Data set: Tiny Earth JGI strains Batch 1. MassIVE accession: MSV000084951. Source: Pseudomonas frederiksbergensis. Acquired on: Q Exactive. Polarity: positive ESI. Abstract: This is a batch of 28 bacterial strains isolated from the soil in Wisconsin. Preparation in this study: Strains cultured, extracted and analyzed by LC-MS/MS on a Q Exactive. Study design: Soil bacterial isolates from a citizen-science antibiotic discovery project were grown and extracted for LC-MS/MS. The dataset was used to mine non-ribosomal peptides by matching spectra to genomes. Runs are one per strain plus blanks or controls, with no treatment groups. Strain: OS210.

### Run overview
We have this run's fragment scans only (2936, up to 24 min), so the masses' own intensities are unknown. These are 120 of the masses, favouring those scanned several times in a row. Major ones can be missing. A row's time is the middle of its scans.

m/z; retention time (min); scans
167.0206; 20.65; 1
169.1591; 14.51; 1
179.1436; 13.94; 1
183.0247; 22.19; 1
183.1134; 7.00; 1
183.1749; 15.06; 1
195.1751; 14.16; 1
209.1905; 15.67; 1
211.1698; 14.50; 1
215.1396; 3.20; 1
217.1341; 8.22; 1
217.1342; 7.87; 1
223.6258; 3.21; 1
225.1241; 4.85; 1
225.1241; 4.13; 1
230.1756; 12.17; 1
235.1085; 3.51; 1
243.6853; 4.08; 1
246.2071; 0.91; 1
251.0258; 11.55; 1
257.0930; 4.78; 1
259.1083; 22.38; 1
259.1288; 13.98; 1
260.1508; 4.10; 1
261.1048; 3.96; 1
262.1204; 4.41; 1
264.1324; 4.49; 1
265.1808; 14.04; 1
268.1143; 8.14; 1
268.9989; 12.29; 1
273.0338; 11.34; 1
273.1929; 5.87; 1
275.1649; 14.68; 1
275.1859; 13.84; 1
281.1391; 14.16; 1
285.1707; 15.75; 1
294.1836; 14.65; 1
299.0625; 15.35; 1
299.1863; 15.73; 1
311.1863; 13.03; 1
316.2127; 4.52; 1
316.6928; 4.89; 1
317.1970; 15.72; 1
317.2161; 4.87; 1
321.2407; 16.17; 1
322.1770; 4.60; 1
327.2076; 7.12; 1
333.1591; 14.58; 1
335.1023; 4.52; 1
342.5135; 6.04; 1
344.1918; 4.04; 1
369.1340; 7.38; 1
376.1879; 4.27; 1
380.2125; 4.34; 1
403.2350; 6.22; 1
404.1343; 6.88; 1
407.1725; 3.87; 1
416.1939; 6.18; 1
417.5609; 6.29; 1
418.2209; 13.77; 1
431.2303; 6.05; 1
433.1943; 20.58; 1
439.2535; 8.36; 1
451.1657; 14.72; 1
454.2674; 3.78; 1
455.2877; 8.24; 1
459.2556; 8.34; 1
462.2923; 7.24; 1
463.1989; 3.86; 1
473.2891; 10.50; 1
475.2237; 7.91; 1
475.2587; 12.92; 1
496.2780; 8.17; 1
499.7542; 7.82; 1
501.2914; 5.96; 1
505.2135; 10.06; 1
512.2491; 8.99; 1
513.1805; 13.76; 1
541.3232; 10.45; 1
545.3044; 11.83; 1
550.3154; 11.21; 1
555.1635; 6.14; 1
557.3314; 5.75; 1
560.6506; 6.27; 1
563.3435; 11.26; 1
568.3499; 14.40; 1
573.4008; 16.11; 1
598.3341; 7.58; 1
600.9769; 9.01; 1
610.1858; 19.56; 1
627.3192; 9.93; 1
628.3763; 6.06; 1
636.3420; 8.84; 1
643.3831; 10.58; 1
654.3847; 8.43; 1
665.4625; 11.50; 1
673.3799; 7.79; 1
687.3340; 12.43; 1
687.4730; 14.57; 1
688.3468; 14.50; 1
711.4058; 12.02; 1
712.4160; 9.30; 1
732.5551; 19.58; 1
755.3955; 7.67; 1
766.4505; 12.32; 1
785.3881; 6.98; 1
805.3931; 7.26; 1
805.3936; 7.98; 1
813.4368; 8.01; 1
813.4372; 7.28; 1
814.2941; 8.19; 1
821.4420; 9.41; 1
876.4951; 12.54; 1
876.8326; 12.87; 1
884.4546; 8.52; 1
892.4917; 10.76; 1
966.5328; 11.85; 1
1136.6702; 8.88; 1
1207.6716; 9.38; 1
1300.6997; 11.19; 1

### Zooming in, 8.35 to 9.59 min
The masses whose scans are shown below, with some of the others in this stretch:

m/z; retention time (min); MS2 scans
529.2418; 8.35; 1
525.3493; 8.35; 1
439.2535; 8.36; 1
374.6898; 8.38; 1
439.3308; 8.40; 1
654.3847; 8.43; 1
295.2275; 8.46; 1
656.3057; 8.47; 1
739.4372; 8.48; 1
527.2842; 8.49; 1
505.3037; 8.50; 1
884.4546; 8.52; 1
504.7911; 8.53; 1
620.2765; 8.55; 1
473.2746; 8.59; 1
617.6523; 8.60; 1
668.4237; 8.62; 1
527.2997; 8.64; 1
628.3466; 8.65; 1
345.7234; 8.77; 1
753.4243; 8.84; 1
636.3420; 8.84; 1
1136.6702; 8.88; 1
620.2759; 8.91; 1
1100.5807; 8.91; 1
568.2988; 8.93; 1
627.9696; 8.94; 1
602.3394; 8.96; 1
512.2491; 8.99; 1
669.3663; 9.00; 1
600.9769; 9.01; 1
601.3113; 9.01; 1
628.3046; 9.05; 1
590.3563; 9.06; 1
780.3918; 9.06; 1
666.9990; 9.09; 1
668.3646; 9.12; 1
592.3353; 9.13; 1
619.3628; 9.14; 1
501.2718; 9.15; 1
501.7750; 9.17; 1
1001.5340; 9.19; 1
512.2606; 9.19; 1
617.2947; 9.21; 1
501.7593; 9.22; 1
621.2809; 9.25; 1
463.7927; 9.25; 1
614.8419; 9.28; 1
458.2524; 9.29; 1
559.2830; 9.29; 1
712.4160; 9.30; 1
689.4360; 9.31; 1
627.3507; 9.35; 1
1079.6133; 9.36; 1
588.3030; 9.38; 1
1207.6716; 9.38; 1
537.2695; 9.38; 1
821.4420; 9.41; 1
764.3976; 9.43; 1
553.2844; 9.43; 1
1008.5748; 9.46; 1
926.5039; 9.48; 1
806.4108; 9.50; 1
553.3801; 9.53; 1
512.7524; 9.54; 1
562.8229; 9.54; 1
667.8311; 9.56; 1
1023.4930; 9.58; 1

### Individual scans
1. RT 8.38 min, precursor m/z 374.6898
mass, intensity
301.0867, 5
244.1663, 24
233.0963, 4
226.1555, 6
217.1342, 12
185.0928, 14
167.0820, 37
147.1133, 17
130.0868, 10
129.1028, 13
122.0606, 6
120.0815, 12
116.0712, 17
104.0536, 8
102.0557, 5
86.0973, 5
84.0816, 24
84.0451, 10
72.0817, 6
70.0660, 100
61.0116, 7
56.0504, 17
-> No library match. No confident formula. Fragments with one fitting formula: 167.0820 C8H11N2O2+, 147.1133 C6H15N2O2+, 130.0868 C6H12NO2+, 129.1028 C6H13N2O+, 122.0606 C7H8NO+, 120.0815 C8H10N+, 116.0712 C5H10NO2+, 102.0557 C4H8NO2+, 84.0816 C5H10N+, 84.0451 C4H6NO+. Commonly read as 84.0816 (lysine or pipecolate immonium), though other structures fit.

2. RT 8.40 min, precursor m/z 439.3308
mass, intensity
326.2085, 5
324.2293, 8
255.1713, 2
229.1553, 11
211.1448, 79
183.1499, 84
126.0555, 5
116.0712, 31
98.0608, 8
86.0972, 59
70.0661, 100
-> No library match. No confident formula. Fragments with one fitting formula: 116.0712 C5H10NO2+, 98.0608 C5H8NO+, 86.0972 C5H12N+. Commonly read as 86.0972 (leucine or isoleucine immonium), though other structures fit.

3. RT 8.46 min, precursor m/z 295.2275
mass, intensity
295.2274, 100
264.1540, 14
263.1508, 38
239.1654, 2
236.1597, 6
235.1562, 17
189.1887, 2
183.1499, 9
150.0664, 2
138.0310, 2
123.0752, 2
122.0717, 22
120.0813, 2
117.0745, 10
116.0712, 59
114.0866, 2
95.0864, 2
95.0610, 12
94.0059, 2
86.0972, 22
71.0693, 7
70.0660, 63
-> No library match. No confident formula. Fragments with one fitting formula: 95.0610 C5H7N2+, 86.0972 C5H12N+. Commonly read as 86.0972 (leucine or isoleucine immonium), though other structures fit.

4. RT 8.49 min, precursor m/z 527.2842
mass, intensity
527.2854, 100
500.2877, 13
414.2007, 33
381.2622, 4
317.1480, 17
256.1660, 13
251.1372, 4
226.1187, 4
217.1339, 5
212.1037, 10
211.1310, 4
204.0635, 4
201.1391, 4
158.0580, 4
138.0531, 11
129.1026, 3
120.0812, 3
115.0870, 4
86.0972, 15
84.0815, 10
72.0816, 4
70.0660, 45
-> [M+Na]+ of C26H40N4O6; a weak lead is CCC(C)C(NC(=O)C1CCCN1C(=O)C(NC(=O)C(N)Cc1ccc(O)cc1)C(C)CC)C(=O)O or something close to it. Another ion of the same compound would help confirm this.
Peak formulas, by exact mass:
70.0660 C4H8N+
72.0816 C4H10N+
84.0815 C5H10N+
86.0972 C5H12N+
115.0870 C5H11N2O+
120.0812 C8H10N+
129.1026 C6H13N2O+
138.0531 C5H9NNaO2+
158.0580 C8H9NNaO+
201.1391 C13H17N2+
204.0635 C9H11NNaO3+
211.1310 C10H20NaO3+
212.1037 C9H14N3O3+
217.1339 C13H17N2O+
251.1372 C11H20N2NaO3+
256.1660 C12H22N3O3+
317.1480 C15H22N2NaO4+
414.2007 C20H29N3NaO5+
527.2854 precursor

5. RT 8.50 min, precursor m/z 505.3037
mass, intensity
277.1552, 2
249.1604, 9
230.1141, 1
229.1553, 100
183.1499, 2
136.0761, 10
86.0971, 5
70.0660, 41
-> Comes out with scan 4, and together they fit one molecule, C26H40N4O6, as [M+Na]+ there and [M+H]+ here. [M+H]+ of C26H40N4O6; a weak lead is CCC(C)C(NC(=O)C1CCCN1C(=O)C(NC(=O)C(N)Cc1ccc(O)cc1)C(C)CC)C(=O)O or something close to it.
Peak formulas, by exact mass:
70.0660 C4H8N+
86.0971 C5H12N+
136.0761 C8H10NO+
229.1553 C11H21N2O3+
249.1604 C14H21N2O2+

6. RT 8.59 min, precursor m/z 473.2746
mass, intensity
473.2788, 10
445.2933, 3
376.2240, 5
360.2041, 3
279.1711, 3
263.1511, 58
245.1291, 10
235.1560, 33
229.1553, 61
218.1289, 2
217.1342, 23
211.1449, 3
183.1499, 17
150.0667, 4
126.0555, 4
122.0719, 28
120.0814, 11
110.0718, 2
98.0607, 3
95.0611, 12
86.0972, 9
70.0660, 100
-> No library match. No confident formula. Fragments with one fitting formula: 122.0719 C6H8N3+, 120.0814 C8H10N+, 95.0611 C5H7N2+, 86.0972 C5H12N+.

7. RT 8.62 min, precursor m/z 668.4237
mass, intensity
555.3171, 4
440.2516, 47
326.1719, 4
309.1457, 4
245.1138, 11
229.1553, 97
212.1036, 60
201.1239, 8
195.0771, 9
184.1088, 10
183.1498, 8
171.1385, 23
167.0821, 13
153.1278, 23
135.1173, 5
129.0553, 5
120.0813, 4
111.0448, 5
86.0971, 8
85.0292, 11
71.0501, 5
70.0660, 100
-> Tentative composition C33H58N5O9+.
Peak formulas, by exact mass:
70.0660 C4H8N+
71.0501 C4H7O+
85.0292 C4H5O2+
86.0971 C5H12N+
111.0448 C6H7O2+
120.0813 C8H10N+
129.0553 C6H9O3+
135.1173 C10H15+
153.1278 C10H17O+
167.0821 C8H11N2O2+
171.1385 C10H19O2+
183.1498 C10H19N2O+
184.1088 C8H14N3O2+
195.0771 C9H11N2O3+
201.1239 C9H17N2O3+
212.1036 C9H14N3O3+
229.1553 C11H21N2O3+
245.1138 C10H17N2O5+
309.1457 C15H21N2O5+
440.2516 C20H34N5O6+

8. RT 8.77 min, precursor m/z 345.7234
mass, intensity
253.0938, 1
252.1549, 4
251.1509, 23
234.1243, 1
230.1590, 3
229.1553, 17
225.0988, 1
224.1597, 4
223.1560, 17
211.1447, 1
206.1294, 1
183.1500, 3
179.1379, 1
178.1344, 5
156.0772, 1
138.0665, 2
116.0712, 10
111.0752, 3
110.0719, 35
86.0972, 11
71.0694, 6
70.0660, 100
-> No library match. No confident formula. Fragments with one fitting formula: 116.0712 C5H10NO2+, 110.0719 C5H8N3+, 86.0972 C5H12N+. Commonly read as 110.0719 (histidine immonium), though other structures fit.

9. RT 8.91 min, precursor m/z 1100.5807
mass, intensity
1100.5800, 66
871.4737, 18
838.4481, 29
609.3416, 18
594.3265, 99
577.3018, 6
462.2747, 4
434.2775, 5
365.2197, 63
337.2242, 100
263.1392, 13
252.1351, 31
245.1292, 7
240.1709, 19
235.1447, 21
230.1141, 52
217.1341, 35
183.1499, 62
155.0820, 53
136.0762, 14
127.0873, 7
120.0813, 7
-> [M+H]+ of C55H77N11O13; a weak lead is CCC(C)C(NC(=O)C1CCCN1C(=O)CNC(=O)C1CCCN1C(=O)C(Cc1ccccc1)NC(=O)C1CCCN1C(=O)C(Cc1ccc(O)cc1)NC(=O)C(N)C(C)C)C(=O)N1CCCC1C(=O)NC(CC(N)=O)C(=O)O or something close to it. Class: Carboxylic acids and derivatives.
Peak formulas, by exact mass:
120.0813 C8H10N+
127.0873 C6H11N2O+
136.0762 C8H10NO+
155.0820 C7H11N2O2+
183.1499 C10H19N2O+
217.1341 C13H17N2O+
230.1141 C9H16N3O4+
235.1447 C13H19N2O2+
240.1709 C12H22N3O2+
245.1292 C14H17N2O2+
252.1351 C12H18N3O3+
263.1392 C14H19N2O3+
365.2197 C18H29N4O4+
462.2747 C24H32N9O+
1100.5800 precursor
Candidates for C55H77N11O13 [M+H]+, with the chance of each:
CCC(C)C(NC(=O)C1CCCN1C(=O)CNC(=O)C1CCCN1C(=O)C(Cc1ccccc1)NC(=O)C1CCCN1C(=O)C(Cc1ccc(O)cc1)NC(=O)C(N)C(C)C)C(=O)N1CCCC1C(=O)NC(CC(N)=O)C(=O)O: 0.20
not listed: 0.80

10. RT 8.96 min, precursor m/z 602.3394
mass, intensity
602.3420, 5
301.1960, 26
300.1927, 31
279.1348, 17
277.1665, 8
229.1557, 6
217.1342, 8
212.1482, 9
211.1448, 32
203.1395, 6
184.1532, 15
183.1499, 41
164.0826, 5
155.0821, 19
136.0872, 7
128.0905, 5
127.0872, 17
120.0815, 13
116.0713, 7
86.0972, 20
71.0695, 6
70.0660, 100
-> C30H45N6O7+; most likely C30H44N6O7 as [M+H]+. No structure assigned. The selected precursor is its M+1 isotope peak.

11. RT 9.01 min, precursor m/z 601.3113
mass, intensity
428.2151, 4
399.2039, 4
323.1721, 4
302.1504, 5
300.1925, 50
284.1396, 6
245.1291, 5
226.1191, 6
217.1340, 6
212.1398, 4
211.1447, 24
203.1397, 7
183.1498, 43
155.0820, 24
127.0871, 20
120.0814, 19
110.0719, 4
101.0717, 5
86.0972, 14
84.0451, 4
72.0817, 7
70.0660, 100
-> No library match. No confident formula. Fragments with one fitting formula: 155.0820 C7H11N2O2+, 127.0871 C6H11N2O+, 120.0814 C8H10N+, 86.0972 C5H12N+. Commonly read as 120.0814 (phenylalanine immonium), though other structures fit.

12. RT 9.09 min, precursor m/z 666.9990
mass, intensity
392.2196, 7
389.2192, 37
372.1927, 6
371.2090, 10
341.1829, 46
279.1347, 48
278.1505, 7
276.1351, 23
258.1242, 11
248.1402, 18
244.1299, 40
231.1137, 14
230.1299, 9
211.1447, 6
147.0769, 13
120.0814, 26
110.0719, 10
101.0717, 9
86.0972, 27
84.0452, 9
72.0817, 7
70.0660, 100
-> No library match. No confident formula. Fragments with one fitting formula: 147.0769 C5H11N2O3+, 120.0814 C8H10N+, 110.0719 C5H8N3+, 101.0717 C4H9N2O+, 86.0972 C5H12N+, 84.0452 C4H6NO+. Commonly read as 120.0814 (phenylalanine immonium), 86.0972 (leucine or isoleucine immonium), though other structures fit.

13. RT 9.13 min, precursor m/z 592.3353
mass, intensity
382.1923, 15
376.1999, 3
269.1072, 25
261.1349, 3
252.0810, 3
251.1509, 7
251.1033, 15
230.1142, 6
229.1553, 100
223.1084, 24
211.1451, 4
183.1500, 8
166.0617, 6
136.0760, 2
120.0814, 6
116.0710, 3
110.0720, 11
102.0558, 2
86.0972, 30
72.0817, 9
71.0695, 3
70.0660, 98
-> Tentative composition C29H46N5O8+. Another ion of the same compound would help confirm this.
Peak formulas, by exact mass:
70.0660 C4H8N+
72.0817 C4H10N+
86.0972 C5H12N+
110.0720 C5H8N3+
120.0814 C8H10N+
166.0617 C7H8N3O2+
183.1500 C10H19N2O+
223.1084 C11H15N2O3+
229.1553 C11H21N2O3+
230.1142 C9H16N3O4+
251.1033 C12H15N2O4+
251.1509 C12H19N4O2+

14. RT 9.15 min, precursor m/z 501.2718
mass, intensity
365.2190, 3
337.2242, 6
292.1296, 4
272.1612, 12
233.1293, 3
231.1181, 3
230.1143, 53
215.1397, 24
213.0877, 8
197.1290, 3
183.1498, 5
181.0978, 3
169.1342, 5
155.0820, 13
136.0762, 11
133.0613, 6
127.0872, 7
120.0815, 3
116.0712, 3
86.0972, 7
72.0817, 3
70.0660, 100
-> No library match. No confident formula. Fragments with one fitting formula: 169.1342 C9H17N2O+, 155.0820 C7H11N2O2+, 136.0762 C8H10NO+, 127.0872 C6H11N2O+, 86.0972 C5H12N+.

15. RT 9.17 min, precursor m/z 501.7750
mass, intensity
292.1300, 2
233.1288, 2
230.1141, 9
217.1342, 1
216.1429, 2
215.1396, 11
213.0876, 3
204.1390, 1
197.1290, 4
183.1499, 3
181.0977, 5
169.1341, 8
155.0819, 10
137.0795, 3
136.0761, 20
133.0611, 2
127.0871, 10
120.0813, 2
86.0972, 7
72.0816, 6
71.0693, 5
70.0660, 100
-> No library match. No confident formula. Fragments with one fitting formula: 169.1341 C9H17N2O+, 155.0819 C7H11N2O2+, 136.0761 C8H10NO+, 127.0871 C6H11N2O+, 86.0972 C5H12N+. Commonly read as 136.0761 (tyrosine immonium), though other structures fit.

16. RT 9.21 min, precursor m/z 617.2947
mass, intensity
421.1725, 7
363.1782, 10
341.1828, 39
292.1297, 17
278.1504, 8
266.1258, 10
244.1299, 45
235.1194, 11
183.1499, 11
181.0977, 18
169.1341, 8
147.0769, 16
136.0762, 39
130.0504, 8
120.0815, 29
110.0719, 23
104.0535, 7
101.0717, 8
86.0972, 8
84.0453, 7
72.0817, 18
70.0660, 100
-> C29H41N6O9+; most likely C29H40N6O9 as [M+H]+. No structure assigned.
Peak formulas, by exact mass:
70.0660 C4H8N+
72.0817 C4H10N+
84.0453 C4H6NO+
86.0972 C5H12N+
101.0717 C4H9N2O+
110.0719 C5H8N3+
120.0815 C8H10N+
130.0504 C5H8NO3+
136.0762 C8H10NO+
147.0769 C5H11N2O3+
169.1341 C9H17N2O+
181.0977 C9H13N2O2+
183.1499 C10H19N2O+
244.1299 C10H18N3O4+
266.1258 C11H16N5O3+
278.1504 C14H20N3O3+
292.1297 C14H18N3O4+
421.1725 C19H25N4O7+

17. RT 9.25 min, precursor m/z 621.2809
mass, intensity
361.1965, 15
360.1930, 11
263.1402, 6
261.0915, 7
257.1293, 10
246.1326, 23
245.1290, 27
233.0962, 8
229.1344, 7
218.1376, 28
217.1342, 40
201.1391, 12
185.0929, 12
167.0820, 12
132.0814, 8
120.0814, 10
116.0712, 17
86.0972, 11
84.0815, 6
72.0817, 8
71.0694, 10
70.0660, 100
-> C29H42N5O8S+; most likely C29H41N5O8S as [M+H]+. No structure assigned. Class: Polypeptides. The selected precursor is its M+1 isotope peak.

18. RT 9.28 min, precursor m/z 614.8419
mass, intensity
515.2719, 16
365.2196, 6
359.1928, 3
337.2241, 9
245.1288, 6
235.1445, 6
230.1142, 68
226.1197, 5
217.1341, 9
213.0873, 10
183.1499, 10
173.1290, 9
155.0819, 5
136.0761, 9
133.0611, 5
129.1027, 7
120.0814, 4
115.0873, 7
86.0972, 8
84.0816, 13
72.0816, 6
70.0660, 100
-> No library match. No confident formula. Fragments with one fitting formula: 173.1290 C8H17N2O2+, 155.0819 C7H11N2O2+, 136.0761 C8H10NO+, 129.1027 C6H13N2O+, 115.0873 C5H11N2O+, 86.0972 C5H12N+.

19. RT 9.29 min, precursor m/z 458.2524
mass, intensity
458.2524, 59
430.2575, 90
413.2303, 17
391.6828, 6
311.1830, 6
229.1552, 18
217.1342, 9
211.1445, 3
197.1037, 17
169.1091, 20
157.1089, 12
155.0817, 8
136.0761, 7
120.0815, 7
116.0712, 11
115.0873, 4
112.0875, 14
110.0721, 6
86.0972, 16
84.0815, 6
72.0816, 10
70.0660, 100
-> Tentative composition C22H32N7O4+. Class: Carboxylic acids and derivatives.
Peak formulas, by exact mass:
70.0660 C4H8N+
72.0816 C4H10N+
84.0815 C5H10N+
86.0972 C5H12N+
110.0721 C5H8N3+
112.0875 C5H10N3+
116.0712 C5H10NO2+
120.0815 C8H10N+
136.0761 C8H10NO+
155.0817 C7H11N2O2+
157.1089 C6H13N4O+
169.1091 C7H13N4O+
197.1037 C8H13N4O2+
217.1342 C13H17N2O+
229.1552 C11H21N2O3+
311.1830 C13H23N6O3+
413.2303 C21H29N6O3+ loss of CH3NO
430.2575 C21H32N7O3+ loss of CO
458.2524 precursor
Candidates for C22H31N7O4 [M+H]+, with the chance of each:
N=C(N)NCCCC1NC(=O)CNC(=O)C2CCCN2C(=O)C(Cc2ccccc2)NC1=O (in silico): 0.08
N=C(N)NCCCC1NC(=O)C(Cc2ccccc2)NC(=O)C2CCCN2C(=O)CNC1=O (in silico): 0.04
not listed: 0.88

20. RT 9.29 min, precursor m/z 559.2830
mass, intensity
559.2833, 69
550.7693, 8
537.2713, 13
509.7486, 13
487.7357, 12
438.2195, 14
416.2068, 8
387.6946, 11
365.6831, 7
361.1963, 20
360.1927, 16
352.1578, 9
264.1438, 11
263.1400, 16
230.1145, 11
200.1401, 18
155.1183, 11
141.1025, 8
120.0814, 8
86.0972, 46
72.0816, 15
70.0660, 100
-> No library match. No confident formula. Fragments with one fitting formula: 155.1183 C8H15N2O+, 141.1025 C7H13N2O+, 120.0814 C8H10N+, 86.0972 C5H12N+. Commonly read as 86.0972 (leucine or isoleucine immonium), though other structures fit.

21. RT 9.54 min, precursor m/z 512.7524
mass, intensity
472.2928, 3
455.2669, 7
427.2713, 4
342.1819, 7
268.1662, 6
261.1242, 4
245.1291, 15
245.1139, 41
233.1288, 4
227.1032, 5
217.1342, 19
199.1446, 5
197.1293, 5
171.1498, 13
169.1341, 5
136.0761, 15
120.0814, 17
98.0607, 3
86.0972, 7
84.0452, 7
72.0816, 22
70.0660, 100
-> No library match. No confident formula. Fragments with one fitting formula: 171.1498 C9H19N2O+, 169.1341 C9H17N2O+, 136.0761 C8H10NO+, 120.0814 C8H10N+, 86.0972 C5H12N+, 84.0452 C4H6NO+. Commonly read as 136.0761 (tyrosine immonium), 120.0814 (phenylalanine immonium), though other structures fit.

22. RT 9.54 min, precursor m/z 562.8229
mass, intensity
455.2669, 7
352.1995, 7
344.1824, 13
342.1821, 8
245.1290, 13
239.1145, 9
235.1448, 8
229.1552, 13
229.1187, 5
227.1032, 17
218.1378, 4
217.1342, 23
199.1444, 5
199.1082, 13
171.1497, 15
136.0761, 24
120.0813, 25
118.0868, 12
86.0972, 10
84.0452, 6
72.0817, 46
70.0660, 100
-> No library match. No confident formula. Fragments with one fitting formula: 171.1497 C9H19N2O+, 136.0761 C8H10NO+, 120.0813 C8H10N+, 118.0868 C5H12NO2+, 86.0972 C5H12N+, 84.0452 C4H6NO+. Commonly read as 136.0761 (tyrosine immonium), 120.0813 (phenylalanine immonium), though other structures fit.

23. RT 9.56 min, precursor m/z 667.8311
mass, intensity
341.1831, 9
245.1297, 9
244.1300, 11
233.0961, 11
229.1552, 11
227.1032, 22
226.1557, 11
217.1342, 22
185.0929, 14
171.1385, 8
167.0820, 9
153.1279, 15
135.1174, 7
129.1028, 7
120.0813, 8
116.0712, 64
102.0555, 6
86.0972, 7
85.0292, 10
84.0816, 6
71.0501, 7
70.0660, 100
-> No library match. No confident formula. Fragments with one fitting formula: 171.1385 C10H19O2+, 167.0820 C8H11N2O2+, 153.1279 C10H17O+, 135.1174 C10H15+, 129.1028 C6H13N2O+, 120.0813 C8H10N+, 116.0712 C5H10NO2+, 102.0555 C4H8NO2+, 86.0972 C5H12N+, 85.0292 C4H5O2+, 84.0816 C5H10N+.

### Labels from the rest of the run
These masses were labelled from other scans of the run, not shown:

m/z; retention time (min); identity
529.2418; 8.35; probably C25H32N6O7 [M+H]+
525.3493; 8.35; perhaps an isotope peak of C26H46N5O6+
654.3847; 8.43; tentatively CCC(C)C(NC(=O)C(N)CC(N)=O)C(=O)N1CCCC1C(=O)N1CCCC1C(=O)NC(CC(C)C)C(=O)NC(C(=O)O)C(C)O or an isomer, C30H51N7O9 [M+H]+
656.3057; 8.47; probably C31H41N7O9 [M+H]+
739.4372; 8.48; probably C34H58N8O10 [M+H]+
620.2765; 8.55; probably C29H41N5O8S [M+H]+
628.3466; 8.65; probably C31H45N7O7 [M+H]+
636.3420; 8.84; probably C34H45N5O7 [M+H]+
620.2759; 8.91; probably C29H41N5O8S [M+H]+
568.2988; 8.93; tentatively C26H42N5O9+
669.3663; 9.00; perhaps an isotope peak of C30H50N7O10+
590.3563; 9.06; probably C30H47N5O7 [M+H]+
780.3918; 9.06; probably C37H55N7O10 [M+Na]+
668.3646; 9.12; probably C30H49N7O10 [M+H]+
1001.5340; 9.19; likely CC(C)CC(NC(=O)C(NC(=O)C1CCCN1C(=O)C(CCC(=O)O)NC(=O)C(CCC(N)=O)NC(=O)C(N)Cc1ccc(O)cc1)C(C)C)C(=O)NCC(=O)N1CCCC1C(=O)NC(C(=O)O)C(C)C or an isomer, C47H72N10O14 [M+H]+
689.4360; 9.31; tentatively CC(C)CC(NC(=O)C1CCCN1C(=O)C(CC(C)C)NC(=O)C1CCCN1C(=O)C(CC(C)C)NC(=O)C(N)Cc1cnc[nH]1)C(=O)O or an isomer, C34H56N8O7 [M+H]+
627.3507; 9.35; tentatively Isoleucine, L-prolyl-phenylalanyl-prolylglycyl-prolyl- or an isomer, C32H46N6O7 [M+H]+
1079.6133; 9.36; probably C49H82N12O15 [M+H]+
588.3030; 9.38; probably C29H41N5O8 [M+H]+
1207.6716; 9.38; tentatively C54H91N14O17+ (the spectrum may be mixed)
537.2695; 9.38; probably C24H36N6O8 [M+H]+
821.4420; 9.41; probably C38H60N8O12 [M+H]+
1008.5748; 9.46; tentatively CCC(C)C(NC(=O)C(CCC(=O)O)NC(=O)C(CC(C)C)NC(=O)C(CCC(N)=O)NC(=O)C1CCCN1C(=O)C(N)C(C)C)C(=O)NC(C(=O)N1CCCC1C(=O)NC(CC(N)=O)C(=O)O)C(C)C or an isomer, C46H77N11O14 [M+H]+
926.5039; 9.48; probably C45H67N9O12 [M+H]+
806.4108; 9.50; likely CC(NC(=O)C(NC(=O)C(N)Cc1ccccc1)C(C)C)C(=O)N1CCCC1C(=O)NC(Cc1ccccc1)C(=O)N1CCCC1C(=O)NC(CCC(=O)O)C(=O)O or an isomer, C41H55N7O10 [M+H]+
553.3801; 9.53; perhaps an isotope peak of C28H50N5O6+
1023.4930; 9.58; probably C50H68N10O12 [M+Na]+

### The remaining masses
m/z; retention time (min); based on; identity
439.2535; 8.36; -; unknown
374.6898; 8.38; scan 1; unknown
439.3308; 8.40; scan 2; unknown
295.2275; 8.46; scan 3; unknown
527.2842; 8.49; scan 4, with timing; probably [M+Na]+ of the molecule that gives 505.3037 (C26H40N4O6)
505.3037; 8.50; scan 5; tentatively CCC(C)C(NC(=O)C1CCCN1C(=O)C(NC(=O)C(N)Cc1ccc(O)cc1)C(C)CC)C(=O)O or an isomer, C26H40N4O6 [M+H]+
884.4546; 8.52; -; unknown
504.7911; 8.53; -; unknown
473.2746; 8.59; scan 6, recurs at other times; unknown (perhaps background, or a peak's tail)
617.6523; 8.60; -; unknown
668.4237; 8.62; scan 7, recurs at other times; tentatively C33H58N5O9+ (perhaps background, or a peak's tail)
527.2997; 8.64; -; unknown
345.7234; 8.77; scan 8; unknown
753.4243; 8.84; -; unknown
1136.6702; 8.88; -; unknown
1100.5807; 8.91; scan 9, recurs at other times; tentatively CCC(C)C(NC(=O)C1CCCN1C(=O)CNC(=O)C1CCCN1C(=O)C(Cc1ccccc1)NC(=O)C1CCCN1C(=O)C(Cc1ccc(O)cc1)NC(=O)C(N)C(C)C)C(=O)N1CCCC1C(=O)NC(CC(N)=O)C(=O)O or an isomer, C55H77N11O13 [M+H]+ (perhaps background, or a peak's tail)
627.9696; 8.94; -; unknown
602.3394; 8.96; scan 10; perhaps an isotope peak of C30H45N6O7+
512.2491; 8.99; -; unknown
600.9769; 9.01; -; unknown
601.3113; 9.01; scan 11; unknown
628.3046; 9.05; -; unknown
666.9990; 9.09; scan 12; unknown
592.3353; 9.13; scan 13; tentatively C29H46N5O8+
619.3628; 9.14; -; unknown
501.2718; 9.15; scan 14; unknown
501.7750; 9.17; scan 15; unknown
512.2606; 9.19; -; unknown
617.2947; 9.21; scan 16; probably C29H40N6O9 [M+H]+
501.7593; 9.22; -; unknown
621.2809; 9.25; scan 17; perhaps an isotope peak of C29H42N5O8S+
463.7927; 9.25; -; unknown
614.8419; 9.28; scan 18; unknown
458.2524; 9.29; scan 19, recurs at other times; tentatively C22H32N7O4+ (perhaps background, or a peak's tail)
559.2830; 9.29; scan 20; unknown
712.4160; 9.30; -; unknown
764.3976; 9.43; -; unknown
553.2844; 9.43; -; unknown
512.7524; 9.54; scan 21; unknown
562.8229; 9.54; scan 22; unknown
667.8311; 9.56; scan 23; unknown

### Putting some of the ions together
- At 8.50 min, 2 masses probably come from one molecule, tentatively CCC(C)C(NC(=O)C1CCCN1C(=O)C(NC(=O)C(N)Cc1ccc(O)cc1)C(C)CC)C(=O)O or an isomer (C26H40N4O6): 505.3037 [M+H]+ and 527.2842 [M+Na]+.